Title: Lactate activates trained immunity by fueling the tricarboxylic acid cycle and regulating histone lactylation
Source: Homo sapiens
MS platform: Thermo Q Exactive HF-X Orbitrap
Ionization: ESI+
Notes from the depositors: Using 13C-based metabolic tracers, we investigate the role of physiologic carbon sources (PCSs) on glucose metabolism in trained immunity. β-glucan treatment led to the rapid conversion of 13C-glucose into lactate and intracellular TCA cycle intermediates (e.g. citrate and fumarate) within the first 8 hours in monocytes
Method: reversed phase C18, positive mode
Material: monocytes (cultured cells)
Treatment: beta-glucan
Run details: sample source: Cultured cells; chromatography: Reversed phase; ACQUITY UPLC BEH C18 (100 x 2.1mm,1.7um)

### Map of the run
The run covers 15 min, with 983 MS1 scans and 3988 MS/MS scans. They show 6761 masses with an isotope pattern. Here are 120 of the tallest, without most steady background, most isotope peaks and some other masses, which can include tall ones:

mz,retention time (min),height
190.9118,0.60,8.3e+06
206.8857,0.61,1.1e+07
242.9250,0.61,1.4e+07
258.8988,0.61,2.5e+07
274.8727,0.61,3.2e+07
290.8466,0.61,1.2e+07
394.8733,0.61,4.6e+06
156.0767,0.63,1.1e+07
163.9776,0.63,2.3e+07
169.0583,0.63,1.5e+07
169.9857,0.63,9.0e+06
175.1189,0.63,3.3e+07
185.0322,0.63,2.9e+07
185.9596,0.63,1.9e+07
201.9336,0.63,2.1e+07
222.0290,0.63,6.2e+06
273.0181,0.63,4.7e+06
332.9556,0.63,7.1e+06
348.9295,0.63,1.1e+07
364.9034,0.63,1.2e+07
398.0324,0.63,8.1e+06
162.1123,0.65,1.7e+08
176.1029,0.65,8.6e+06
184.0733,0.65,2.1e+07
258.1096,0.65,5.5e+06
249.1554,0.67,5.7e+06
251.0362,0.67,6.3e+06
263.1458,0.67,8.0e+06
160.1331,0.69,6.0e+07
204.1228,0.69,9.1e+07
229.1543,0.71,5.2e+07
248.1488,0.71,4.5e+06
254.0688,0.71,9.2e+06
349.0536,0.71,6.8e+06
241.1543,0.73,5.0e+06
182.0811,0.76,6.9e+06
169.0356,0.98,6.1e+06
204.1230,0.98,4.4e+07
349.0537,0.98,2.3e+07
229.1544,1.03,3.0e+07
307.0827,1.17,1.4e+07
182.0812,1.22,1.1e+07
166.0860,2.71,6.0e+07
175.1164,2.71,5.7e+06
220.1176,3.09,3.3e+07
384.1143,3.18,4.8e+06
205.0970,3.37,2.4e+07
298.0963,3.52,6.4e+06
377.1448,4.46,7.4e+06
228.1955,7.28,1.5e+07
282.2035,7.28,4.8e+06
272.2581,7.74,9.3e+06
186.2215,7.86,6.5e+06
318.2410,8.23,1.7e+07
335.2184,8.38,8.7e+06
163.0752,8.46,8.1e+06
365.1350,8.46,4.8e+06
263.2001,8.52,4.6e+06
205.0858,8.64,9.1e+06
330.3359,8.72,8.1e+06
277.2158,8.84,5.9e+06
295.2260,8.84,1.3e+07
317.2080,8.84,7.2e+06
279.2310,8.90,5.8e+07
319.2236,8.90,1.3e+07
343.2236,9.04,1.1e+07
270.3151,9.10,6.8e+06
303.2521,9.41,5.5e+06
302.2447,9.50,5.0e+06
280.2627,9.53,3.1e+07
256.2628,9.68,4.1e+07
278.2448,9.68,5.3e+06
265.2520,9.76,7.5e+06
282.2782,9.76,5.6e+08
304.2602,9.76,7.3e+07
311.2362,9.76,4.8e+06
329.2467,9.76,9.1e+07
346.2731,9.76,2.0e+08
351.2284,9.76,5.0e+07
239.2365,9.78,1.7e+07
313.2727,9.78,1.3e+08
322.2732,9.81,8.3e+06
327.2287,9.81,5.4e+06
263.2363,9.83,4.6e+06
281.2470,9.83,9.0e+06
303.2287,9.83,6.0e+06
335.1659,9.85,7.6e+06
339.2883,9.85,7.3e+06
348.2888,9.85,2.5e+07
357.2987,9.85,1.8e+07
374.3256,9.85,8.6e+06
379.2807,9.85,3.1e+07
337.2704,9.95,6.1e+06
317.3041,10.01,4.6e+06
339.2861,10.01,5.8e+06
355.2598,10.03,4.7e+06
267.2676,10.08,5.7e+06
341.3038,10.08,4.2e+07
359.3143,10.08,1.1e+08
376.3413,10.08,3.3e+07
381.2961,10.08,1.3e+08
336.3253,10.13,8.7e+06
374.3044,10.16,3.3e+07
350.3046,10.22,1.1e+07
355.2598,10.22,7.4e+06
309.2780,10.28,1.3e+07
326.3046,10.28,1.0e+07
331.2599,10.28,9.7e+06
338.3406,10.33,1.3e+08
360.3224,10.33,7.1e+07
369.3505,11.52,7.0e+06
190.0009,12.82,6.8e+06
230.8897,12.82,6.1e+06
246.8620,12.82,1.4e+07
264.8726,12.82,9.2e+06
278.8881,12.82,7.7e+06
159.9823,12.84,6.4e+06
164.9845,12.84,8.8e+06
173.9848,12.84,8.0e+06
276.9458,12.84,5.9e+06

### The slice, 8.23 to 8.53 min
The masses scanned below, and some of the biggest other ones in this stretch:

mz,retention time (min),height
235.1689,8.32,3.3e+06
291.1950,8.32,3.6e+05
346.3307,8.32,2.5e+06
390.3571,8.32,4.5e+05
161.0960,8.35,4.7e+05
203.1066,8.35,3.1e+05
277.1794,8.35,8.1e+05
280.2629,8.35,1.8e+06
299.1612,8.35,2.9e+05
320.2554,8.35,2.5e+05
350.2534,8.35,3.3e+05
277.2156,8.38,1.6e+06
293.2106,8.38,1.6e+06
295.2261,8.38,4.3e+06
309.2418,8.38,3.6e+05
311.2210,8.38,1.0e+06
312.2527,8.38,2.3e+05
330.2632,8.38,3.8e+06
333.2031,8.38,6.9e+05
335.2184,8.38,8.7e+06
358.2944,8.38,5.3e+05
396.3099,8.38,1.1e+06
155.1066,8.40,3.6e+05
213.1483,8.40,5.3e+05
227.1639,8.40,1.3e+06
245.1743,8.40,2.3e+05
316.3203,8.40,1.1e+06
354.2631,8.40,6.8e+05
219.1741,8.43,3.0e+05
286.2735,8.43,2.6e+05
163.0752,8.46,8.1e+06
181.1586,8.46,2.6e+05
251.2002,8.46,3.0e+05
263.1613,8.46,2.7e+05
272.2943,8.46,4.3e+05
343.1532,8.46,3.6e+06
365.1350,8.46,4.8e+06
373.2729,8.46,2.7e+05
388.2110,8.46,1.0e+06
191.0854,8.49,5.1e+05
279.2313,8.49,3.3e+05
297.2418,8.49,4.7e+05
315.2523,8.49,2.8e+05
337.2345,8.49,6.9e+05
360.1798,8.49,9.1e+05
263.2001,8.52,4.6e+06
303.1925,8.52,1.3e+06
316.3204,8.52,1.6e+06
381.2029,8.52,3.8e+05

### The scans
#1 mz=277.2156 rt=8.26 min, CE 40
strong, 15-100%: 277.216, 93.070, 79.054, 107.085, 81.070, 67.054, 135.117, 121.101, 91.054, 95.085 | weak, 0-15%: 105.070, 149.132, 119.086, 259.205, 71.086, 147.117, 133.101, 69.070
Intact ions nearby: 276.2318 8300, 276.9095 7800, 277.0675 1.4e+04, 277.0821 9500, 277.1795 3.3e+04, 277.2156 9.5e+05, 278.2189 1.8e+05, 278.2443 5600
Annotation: Ion formula C18H29O2+; adduct and structure open.
Assigned peaks: m/z 277.216 precursor; m/z 259.205 C18H27O+ (H2O lost); m/z 149.132 C11H17+; m/z 147.117 C11H15+; m/z 135.117 C10H15+; m/z 133.101 C10H13+; m/z 121.101 C9H13+; m/z 119.086 C9H11+; m/z 107.085 C8H11+; m/z 105.070 C8H9+; m/z 95.085 C7H11+; m/z 93.070 C7H9+; m/z 91.054 C7H7+; m/z 81.070 C6H9+; m/z 79.054 C6H7+; m/z 71.086 C5H11+; m/z 69.070 C5H9+; m/z 67.054 C5H7+

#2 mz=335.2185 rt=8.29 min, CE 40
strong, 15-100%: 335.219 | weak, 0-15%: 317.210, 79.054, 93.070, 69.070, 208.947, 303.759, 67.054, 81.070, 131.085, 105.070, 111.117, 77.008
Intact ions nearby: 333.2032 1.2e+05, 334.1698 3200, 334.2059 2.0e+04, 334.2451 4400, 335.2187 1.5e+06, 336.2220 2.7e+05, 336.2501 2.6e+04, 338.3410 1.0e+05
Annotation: Tentative composition C18H32NaO4+.
Assigned peaks: m/z 335.219 precursor; m/z 317.210 C18H30NaO3+ (H2O lost); m/z 131.085 C10H11+; m/z 111.117 C8H15+; m/z 105.070 C8H9+; m/z 93.070 C7H9+; m/z 81.070 C6H9+; m/z 79.054 C6H7+; m/z 69.070 C5H9+; m/z 67.054 C5H7+

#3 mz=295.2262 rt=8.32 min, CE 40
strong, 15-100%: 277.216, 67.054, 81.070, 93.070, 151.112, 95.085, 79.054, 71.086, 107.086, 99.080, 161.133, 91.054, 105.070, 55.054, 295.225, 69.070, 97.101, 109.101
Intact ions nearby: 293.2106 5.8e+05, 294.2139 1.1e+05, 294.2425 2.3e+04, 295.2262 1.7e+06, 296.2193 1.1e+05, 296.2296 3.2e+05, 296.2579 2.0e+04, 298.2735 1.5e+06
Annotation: Ion formula C18H31O3+; adduct and structure open.
Assigned peaks: m/z 295.225 precursor; m/z 277.216 C18H29O2+ (H2O lost); m/z 161.133 C12H17+; m/z 151.112 C10H15O+; m/z 109.101 C8H13+; m/z 107.086 C8H11+; m/z 105.070 C8H9+; m/z 99.080 C6H11O+; m/z 97.101 C7H13+; m/z 95.085 C7H11+; m/z 93.070 C7H9+; m/z 91.054 C7H7+; m/z 81.070 C6H9+; m/z 79.054 C6H7+; m/z 71.086 C5H11+; m/z 69.070 C5H9+; m/z 67.054 C5H7+; m/z 55.054 C4H7+

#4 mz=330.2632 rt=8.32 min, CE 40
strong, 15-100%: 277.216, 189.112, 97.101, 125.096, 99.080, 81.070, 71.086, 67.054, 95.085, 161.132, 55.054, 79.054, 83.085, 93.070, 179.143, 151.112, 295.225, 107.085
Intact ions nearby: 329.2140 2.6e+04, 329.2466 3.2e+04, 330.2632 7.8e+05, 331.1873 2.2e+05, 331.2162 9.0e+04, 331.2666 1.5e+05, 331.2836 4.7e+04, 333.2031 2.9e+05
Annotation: Ion formula C18H36NO4+; adduct and structure open. Likely class: Fatty Acyls.
Assigned peaks: m/z 295.225 C18H31O3+ (H2O + NH3 lost); m/z 277.216 C18H29O2+ (2 H2O + NH3 lost); m/z 189.112 C9H17O4+; m/z 179.143 C12H19O+; m/z 161.132 C12H17+; m/z 151.112 C10H15O+; m/z 125.096 C8H13O+; m/z 107.085 C8H11+; m/z 99.080 C6H11O+; m/z 97.101 C7H13+; m/z 95.085 C7H11+; m/z 93.070 C7H9+; m/z 83.085 C6H11+; m/z 81.070 C6H9+; m/z 79.054 C6H7+; m/z 71.086 C5H11+; m/z 67.054 C5H7+; m/z 55.054 C4H7+

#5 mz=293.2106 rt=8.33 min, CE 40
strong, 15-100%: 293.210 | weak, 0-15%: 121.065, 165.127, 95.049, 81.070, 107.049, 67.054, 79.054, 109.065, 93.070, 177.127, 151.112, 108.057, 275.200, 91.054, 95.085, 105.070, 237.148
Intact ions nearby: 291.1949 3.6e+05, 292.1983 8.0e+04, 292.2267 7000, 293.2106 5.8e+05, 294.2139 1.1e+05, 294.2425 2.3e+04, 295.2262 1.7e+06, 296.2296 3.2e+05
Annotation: Ion formula C18H29O3+; adduct and structure open.
Assigned peaks: m/z 293.210 precursor; m/z 275.200 C18H27O2+ (H2O lost); m/z 237.148 C14H21O3+ (C4H8 lost); m/z 177.127 C12H17O+; m/z 165.127 C11H17O+; m/z 151.112 C10H15O+; m/z 121.065 C8H9O+; m/z 109.065 C7H9O+; m/z 108.057 C7H8O+•; m/z 107.049 C7H7O+; m/z 105.070 C8H9+; m/z 95.085 C7H11+; m/z 95.049 C6H7O+; m/z 93.070 C7H9+; m/z 91.054 C7H7+; m/z 81.070 C6H9+; m/z 79.054 C6H7+; m/z 67.054 C5H7+

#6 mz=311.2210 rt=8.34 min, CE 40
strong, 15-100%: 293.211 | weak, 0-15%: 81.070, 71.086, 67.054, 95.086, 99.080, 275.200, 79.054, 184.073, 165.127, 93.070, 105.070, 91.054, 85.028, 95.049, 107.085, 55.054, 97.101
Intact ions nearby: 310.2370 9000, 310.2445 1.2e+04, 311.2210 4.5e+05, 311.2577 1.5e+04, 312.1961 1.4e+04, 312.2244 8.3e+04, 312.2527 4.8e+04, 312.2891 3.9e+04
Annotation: Ion formula C18H31O4+; adduct and structure open.
Assigned peaks: m/z 293.211 C18H29O3+ (H2O lost); m/z 275.200 C18H27O2+ (2 H2O lost); m/z 165.127 C11H17O+; m/z 99.080 C6H11O+; m/z 95.086 C7H11+; m/z 81.070 C6H9+; m/z 79.054 C6H7+; m/z 71.086 C5H11+; m/z 67.054 C5H7+

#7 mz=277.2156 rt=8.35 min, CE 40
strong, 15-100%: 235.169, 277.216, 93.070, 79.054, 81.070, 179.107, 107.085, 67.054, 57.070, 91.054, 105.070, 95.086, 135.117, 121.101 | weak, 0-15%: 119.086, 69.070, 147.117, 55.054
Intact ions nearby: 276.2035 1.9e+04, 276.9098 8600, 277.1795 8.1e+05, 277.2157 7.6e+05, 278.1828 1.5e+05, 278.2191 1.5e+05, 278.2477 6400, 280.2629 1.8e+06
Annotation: Elutes with scan 3, and the two masses fit one molecule, C18H30O3, as [M+H]+ there and [M+H-H2O]+ here. That would make the ion C18H29O2+.
Assigned peaks: m/z 277.216 precursor; m/z 235.169 C15H23O2+ (C3H6 lost); m/z 179.107 C11H15O2+ (C7H14 lost); m/z 147.117 C11H15+; m/z 135.117 C10H15+; m/z 121.101 C9H13+; m/z 119.086 C9H11+; m/z 107.085 C8H11+; m/z 105.070 C8H9+; m/z 95.086 C7H11+; m/z 93.070 C7H9+; m/z 91.054 C7H7+; m/z 81.070 C6H9+; m/z 79.054 C6H7+; m/z 69.070 C5H9+; m/z 67.054 C5H7+; m/z 57.070 C4H9+; m/z 55.054 C4H7+

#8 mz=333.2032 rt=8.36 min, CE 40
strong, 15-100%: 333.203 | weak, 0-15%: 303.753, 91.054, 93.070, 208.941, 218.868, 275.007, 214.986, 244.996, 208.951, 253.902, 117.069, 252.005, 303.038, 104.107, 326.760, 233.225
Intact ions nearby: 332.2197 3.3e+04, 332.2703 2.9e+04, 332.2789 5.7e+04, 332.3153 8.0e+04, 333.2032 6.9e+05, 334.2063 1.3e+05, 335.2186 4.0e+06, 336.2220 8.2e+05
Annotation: Appears at about the same time as scan 6, and together they fit one molecule, C18H30O4, as [M+H]+ there and [M+Na]+ here. So this ion is probably C18H30NaO4+.

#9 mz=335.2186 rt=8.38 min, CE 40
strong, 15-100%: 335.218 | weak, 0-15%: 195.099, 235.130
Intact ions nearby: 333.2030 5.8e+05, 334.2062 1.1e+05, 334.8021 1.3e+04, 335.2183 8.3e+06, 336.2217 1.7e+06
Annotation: Appears at about the same time as scan 4, and together they fit one molecule, C18H32O4, as [M+NH4]+ there and [M+Na]+ here. So this ion is probably C18H32NaO4+.
Assigned peaks: m/z 335.218 precursor; m/z 235.130 C12H20NaO3+; m/z 195.099 C9H16NaO3+

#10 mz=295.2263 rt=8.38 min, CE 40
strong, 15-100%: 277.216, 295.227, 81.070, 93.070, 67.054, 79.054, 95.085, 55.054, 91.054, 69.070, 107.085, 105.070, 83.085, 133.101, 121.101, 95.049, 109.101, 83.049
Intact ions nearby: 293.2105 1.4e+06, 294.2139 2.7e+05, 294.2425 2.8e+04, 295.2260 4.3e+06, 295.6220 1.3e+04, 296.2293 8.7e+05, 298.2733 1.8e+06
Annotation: Comes out with scan 4, and the two masses fit one molecule, C18H32O4, as [M+NH4]+ there and [M+H-H2O]+ here. The ion is then C18H31O3+.
Assigned peaks: m/z 295.227 precursor; m/z 277.216 C18H29O2+ (H2O lost); m/z 133.101 C10H13+; m/z 121.101 C9H13+; m/z 109.101 C8H13+; m/z 107.085 C8H11+; m/z 105.070 C8H9+; m/z 95.085 C7H11+; m/z 95.049 C6H7O+; m/z 93.070 C7H9+; m/z 91.054 C7H7+; m/z 83.085 C6H11+; m/z 83.049 C5H7O+; m/z 81.070 C6H9+; m/z 79.054 C6H7+; m/z 69.070 C5H9+; m/z 67.054 C5H7+; m/z 55.054 C4H7+

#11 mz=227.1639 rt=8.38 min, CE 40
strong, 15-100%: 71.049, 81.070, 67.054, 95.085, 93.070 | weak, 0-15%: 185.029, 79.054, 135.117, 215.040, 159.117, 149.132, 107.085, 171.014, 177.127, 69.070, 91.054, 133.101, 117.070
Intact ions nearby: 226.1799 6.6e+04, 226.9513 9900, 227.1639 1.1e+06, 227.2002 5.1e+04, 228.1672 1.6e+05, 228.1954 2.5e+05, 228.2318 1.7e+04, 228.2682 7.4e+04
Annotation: Ion formula C13H23O3+; adduct and structure open.
Assigned peaks: m/z 177.127 C12H17O+; m/z 159.117 C12H15+; m/z 149.132 C11H17+ (C2H6O3 lost); m/z 135.117 C10H15+ (C3H8O3 lost); m/z 133.101 C10H13+; m/z 117.070 C9H9+; m/z 107.085 C8H11+; m/z 95.085 C7H11+; m/z 93.070 C7H9+; m/z 91.054 C7H7+; m/z 81.070 C6H9+; m/z 79.054 C6H7+; m/z 71.049 C4H7O+; m/z 69.070 C5H9+; m/z 67.054 C5H7+

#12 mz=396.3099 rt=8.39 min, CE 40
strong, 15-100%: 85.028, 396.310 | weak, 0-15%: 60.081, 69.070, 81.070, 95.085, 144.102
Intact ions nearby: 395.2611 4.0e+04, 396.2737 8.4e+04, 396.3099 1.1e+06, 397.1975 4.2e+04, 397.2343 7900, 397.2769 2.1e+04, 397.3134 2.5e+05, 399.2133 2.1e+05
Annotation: Lipid: CAR 16:2 (C23H41NO4, [M+H]+).
Assigned peaks: m/z 396.310 precursor; m/z 85.028 C4H5O2+; m/z 81.070 C6H9+; m/z 69.070 C5H9+; m/z 60.081 C3H10N+

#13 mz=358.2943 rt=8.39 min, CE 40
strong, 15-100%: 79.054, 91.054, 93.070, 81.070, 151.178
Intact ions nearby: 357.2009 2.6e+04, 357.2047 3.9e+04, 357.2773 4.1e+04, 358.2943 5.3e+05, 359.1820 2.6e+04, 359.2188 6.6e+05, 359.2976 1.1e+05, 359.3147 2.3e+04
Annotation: Tentative composition C20H40NO4+.
Assigned peaks: m/z 93.070 C7H9+; m/z 91.054 C7H7+; m/z 81.070 C6H9+; m/z 79.054 C6H7+

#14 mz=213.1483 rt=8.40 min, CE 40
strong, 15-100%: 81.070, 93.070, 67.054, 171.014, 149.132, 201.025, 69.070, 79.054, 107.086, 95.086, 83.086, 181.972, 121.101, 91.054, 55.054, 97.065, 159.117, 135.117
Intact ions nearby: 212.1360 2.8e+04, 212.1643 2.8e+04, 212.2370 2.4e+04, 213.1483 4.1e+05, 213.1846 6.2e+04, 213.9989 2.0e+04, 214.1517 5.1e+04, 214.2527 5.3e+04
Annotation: Ion formula C12H21O3+; adduct and structure open.
Assigned peaks: m/z 159.117 C12H15+ (3 H2O lost); m/z 149.132 C11H17+ (CH2O2 + H2O lost); m/z 135.117 C10H15+ (C2H6O3 lost); m/z 121.101 C9H13+ (C3H8O3 lost); m/z 107.086 C8H11+; m/z 97.065 C6H9O+; m/z 95.086 C7H11+; m/z 93.070 C7H9+; m/z 91.054 C7H7+; m/z 83.086 C6H11+; m/z 81.070 C6H9+; m/z 79.054 C6H7+; m/z 69.070 C5H9+; m/z 67.054 C5H7+; m/z 55.054 C4H7+

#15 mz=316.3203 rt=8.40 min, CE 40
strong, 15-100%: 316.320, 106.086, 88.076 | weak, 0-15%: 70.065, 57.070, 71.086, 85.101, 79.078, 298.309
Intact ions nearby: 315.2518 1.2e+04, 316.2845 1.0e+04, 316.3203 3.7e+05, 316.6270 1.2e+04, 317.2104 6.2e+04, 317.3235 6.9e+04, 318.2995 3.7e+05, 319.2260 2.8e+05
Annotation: Ion formula C19H42NO2+; adduct and structure open.
Assigned peaks: m/z 316.320 precursor; m/z 85.101 C6H13+; m/z 71.086 C5H11+; m/z 57.070 C4H9+

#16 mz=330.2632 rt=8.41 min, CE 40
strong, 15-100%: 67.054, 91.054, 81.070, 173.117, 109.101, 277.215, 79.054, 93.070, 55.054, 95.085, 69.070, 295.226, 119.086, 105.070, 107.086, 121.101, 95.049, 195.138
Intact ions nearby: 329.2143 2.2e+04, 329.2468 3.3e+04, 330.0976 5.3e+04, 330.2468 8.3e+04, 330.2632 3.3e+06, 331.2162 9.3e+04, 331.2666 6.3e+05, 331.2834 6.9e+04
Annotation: Ion formula C18H36NO4+; adduct and structure open.
Assigned peaks: m/z 295.226 C18H31O3+ (H2O + NH3 lost); m/z 277.215 C18H29O2+ (2 H2O + NH3 lost); m/z 173.117 C9H17O3+; m/z 121.101 C9H13+; m/z 119.086 C9H11+; m/z 109.101 C8H13+; m/z 107.086 C8H11+; m/z 105.070 C8H9+; m/z 95.085 C7H11+; m/z 95.049 C6H7O+; m/z 93.070 C7H9+; m/z 91.054 C7H7+; m/z 81.070 C6H9+; m/z 79.054 C6H7+; m/z 69.070 C5H9+; m/z 67.054 C5H7+; m/z 55.054 C4H7+

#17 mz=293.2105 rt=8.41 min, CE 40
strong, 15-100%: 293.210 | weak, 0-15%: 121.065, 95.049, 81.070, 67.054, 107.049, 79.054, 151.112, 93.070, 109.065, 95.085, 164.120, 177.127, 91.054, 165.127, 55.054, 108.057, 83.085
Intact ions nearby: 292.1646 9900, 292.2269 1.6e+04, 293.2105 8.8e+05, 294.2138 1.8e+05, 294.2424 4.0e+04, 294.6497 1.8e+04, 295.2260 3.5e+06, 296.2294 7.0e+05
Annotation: Comes out with scan 6, and the two masses fit one molecule, C18H30O4, as [M+H]+ there and [M+H-H2O]+ here. So this ion is probably C18H29O3+.
Assigned peaks: m/z 293.210 precursor; m/z 177.127 C12H17O+; m/z 165.127 C11H17O+; m/z 164.120 C11H16O+•; m/z 151.112 C10H15O+; m/z 121.065 C8H9O+; m/z 109.065 C7H9O+; m/z 108.057 C7H8O+•; m/z 107.049 C7H7O+; m/z 95.085 C7H11+; m/z 95.049 C6H7O+; m/z 93.070 C7H9+; m/z 91.054 C7H7+; m/z 83.085 C6H11+; m/z 81.070 C6H9+; m/z 79.054 C6H7+; m/z 67.054 C5H7+; m/z 55.054 C4H7+

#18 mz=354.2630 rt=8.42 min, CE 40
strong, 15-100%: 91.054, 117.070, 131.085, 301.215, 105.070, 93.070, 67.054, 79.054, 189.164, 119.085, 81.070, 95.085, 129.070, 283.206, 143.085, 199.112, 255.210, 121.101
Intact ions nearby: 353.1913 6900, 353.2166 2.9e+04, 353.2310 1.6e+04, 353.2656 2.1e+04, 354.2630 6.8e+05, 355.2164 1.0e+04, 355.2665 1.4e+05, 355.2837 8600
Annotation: Ion formula C20H36NO4+; adduct and structure open.
Assigned peaks: m/z 301.215 C20H29O2+ (2 H2O + NH3 lost); m/z 283.206 C20H27O+; m/z 255.210 C19H27+; m/z 189.164 C14H21+; m/z 143.085 C11H11+; m/z 131.085 C10H11+; m/z 129.070 C10H9+; m/z 121.101 C9H13+; m/z 119.085 C9H11+; m/z 117.070 C9H9+; m/z 105.070 C8H9+; m/z 95.085 C7H11+; m/z 93.070 C7H9+; m/z 91.054 C7H7+; m/z 81.070 C6H9+; m/z 79.054 C6H7+; m/z 67.054 C5H7+

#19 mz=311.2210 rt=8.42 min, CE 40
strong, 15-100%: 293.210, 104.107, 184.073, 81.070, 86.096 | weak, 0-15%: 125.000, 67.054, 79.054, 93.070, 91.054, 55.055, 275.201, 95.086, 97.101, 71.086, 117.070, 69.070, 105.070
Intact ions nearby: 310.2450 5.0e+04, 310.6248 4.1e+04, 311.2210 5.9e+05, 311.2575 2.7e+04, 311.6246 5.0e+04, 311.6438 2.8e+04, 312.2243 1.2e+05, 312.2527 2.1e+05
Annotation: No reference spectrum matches. No confident formula. Precursor loses H2O to 293.210. Low-mass fragments fit 105.070 C8H9+, 104.107 C5H14NO+, 97.101 C7H13+, 95.086 C7H11+, 93.070 C7H9+, 91.054 C7H7+, 86.096 C5H12N+, 81.070 C6H9+, 79.054 C6H7+, 71.086 C5H11+, 69.070 C5H9+, 67.054 C5H7+, 55.055 C4H7+.

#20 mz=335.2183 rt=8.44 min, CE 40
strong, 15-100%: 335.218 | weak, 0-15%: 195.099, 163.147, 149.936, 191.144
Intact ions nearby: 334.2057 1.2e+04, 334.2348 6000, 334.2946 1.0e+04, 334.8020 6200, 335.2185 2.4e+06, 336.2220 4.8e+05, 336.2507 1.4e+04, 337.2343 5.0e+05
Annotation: Comes out with scan 4, and the two masses fit one molecule, C18H32O4, as [M+NH4]+ there and [M+Na]+ here. So this ion is probably C18H32NaO4+.
Assigned peaks: m/z 335.218 precursor; m/z 195.099 C9H16NaO3+; m/z 191.144 C13H19O+; m/z 163.147 C12H19+

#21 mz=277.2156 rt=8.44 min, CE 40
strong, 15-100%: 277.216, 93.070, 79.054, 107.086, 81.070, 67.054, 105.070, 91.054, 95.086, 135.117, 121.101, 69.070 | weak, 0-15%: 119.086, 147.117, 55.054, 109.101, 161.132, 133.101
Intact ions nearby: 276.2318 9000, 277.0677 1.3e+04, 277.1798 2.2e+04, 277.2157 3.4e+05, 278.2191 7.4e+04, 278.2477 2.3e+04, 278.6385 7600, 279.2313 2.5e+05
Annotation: Elutes with scan 3, and together they fit one molecule, C18H30O3, as [M+H]+ there and [M+H-H2O]+ here. The ion is then C18H29O2+.
Assigned peaks: m/z 277.216 precursor; m/z 161.132 C12H17+; m/z 147.117 C11H15+; m/z 135.117 C10H15+; m/z 133.101 C10H13+; m/z 121.101 C9H13+; m/z 119.086 C9H11+; m/z 109.101 C8H13+; m/z 107.086 C8H11+; m/z 105.070 C8H9+; m/z 95.086 C7H11+; m/z 93.070 C7H9+; m/z 91.054 C7H7+; m/z 81.070 C6H9+; m/z 79.054 C6H7+; m/z 69.070 C5H9+; m/z 67.054 C5H7+; m/z 55.054 C4H7+

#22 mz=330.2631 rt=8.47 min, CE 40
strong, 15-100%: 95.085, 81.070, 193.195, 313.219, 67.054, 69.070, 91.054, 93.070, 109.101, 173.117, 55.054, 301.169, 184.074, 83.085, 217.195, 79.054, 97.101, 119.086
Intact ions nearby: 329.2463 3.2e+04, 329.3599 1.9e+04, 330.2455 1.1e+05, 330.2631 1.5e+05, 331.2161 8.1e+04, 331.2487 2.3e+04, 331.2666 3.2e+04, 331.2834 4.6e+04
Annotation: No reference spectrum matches. Ranked ion formulas (unconfirmed): C18H36NO4+, score 0.59. If right, neutral C18H35NO4, [M+H]+. If C18H36NO4+: fragment formulas: 217.195 C16H25+, 193.195 C14H25+, 173.117 C9H17O3+, 119.086 C9H11+, 109.101 C8H13+, 97.101 C7H13+, 95.085 C7H11+, 93.070 C7H9+, 91.054 C7H7+, 83.085 C6H11+, 81.070 C6H9+, 79.054 C6H7+, 69.070 C5H9+, 67.054 C5H7+, 55.054 C4H7+. The spectrum may be mixed.

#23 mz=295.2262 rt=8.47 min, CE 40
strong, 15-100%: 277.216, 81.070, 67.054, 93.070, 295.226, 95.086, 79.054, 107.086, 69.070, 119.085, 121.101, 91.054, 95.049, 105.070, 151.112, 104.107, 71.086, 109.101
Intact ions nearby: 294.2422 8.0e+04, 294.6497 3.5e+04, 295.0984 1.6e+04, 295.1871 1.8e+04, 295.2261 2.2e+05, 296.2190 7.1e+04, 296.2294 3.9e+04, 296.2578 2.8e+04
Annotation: Appears at about the same time as scan 4, and together they fit one molecule, C18H32O4, as [M+NH4]+ there and [M+H-H2O]+ here. Without that clue: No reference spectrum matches. No confident formula. Precursor loses H2O to 277.216. Low-mass fragments fit 151.112 C10H15O+, 121.101 C9H13+, 119.085 C9H11+, 109.101 C8H13+, 107.086 C8H11+, 105.070 C8H9+, 104.107 C5H14NO+, 95.086 C7H11+, 95.049 C6H7O+, 93.070 C7H9+, 91.054 C7H7+, 81.070 C6H9+, 79.054 C6H7+, 71.086 C5H11+, 69.070 C5H9+, 67.054 C5H7+.

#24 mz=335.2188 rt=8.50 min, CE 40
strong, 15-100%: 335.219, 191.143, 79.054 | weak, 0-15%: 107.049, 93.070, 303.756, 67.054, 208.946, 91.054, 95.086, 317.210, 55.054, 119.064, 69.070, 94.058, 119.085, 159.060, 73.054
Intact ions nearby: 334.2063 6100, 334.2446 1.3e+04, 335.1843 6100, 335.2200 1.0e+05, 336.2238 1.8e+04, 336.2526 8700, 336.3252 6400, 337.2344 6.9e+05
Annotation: Elutes with scan 4, and together they fit one molecule, C18H32O4, as [M+NH4]+ there and [M+Na]+ here. That would make the ion C18H32NaO4+.
Assigned peaks: m/z 335.219 precursor; m/z 317.210 C18H30NaO3+ (H2O lost); m/z 191.143 C13H19O+; m/z 119.085 C9H11+; m/z 107.049 C7H7O+; m/z 95.086 C7H11+; m/z 93.070 C7H9+; m/z 91.054 C7H7+; m/z 79.054 C6H7+; m/z 69.070 C5H9+; m/z 67.054 C5H7+; m/z 55.054 C4H7+

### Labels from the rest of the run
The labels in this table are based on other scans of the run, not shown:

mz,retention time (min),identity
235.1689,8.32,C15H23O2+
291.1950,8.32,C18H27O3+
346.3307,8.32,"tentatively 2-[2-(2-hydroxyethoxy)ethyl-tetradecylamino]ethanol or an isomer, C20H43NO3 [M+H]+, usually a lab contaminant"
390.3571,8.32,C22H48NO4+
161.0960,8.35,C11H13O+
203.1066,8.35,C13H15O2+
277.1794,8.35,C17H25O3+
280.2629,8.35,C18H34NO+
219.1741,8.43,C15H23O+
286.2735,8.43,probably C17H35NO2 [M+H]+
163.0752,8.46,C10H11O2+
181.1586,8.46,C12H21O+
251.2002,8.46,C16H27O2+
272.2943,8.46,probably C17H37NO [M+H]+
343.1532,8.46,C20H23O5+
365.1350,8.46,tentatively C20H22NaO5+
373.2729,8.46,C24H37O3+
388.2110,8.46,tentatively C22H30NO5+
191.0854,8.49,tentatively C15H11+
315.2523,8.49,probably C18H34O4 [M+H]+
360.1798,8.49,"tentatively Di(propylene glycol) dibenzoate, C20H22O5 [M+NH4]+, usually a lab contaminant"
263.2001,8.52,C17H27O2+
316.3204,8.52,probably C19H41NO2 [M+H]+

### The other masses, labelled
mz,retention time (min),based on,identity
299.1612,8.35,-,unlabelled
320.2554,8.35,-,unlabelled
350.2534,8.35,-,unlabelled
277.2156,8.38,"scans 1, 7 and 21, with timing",probably [M+H-H2O]+ of the molecule that gives 295.2261 (C18H30O3)
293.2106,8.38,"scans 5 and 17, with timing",probably [M+H-H2O]+ of the molecule that gives 311.2210 (C18H30O4)
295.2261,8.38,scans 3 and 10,"C18H31O3+, which with 312.2527 and 277.2156 fits [M+H]+ of C18H30O3"
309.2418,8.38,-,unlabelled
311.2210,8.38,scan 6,"C18H31O4+, which with 333.2031 and 293.2106 fits [M+H]+ of C18H30O4"
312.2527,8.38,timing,probably [M+NH4]+ of the molecule that gives 295.2261 (C18H30O3)
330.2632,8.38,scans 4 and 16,"C18H36NO4+, which with 335.2184 fits [M+NH4]+ of C18H32O4"
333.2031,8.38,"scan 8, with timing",probably [M+Na]+ of the molecule that gives 311.2210 (C18H30O4)
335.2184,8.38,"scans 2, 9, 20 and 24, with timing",probably [M+Na]+ of the molecule that gives 330.2632 (C18H32O4)
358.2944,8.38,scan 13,tentatively C20H40NO4+
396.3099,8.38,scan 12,"CAR 16:2, C23H41NO4 [M+H]+"
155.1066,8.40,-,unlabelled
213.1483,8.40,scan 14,C12H21O3+
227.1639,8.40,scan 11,C13H23O3+
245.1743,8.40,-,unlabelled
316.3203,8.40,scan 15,C19H42NO2+
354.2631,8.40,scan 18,C20H36NO4+
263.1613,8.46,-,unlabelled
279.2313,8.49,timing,probably [M+H-2H2O]+ of the molecule that gives 315.2523 (C18H34O4)
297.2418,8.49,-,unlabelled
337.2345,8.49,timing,probably [M+Na]+ of the molecule that gives 315.2523 (C18H34O4)
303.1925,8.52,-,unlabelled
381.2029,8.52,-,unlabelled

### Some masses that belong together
- At 8.38 min, 3 masses probably come from one molecule, C18H30O3: 295.2261 [M+H]+, 312.2527 [M+NH4]+ and 277.2156 [M+H-H2O]+.
- At 8.38 min, 2 masses probably come from one molecule, C18H32O4: 330.2632 [M+NH4]+ and 335.2184 [M+Na]+.
- At 8.38 min, 3 masses probably come from one molecule, C18H30O4: 311.2210 [M+H]+, 333.2031 [M+Na]+ and 293.2106 [M+H-H2O]+.
- At 8.49 min, 3 masses probably come from one molecule, C18H34O4: 315.2523 [M+H]+, 337.2345 [M+Na]+ and 279.2313 [M+H-2H2O]+.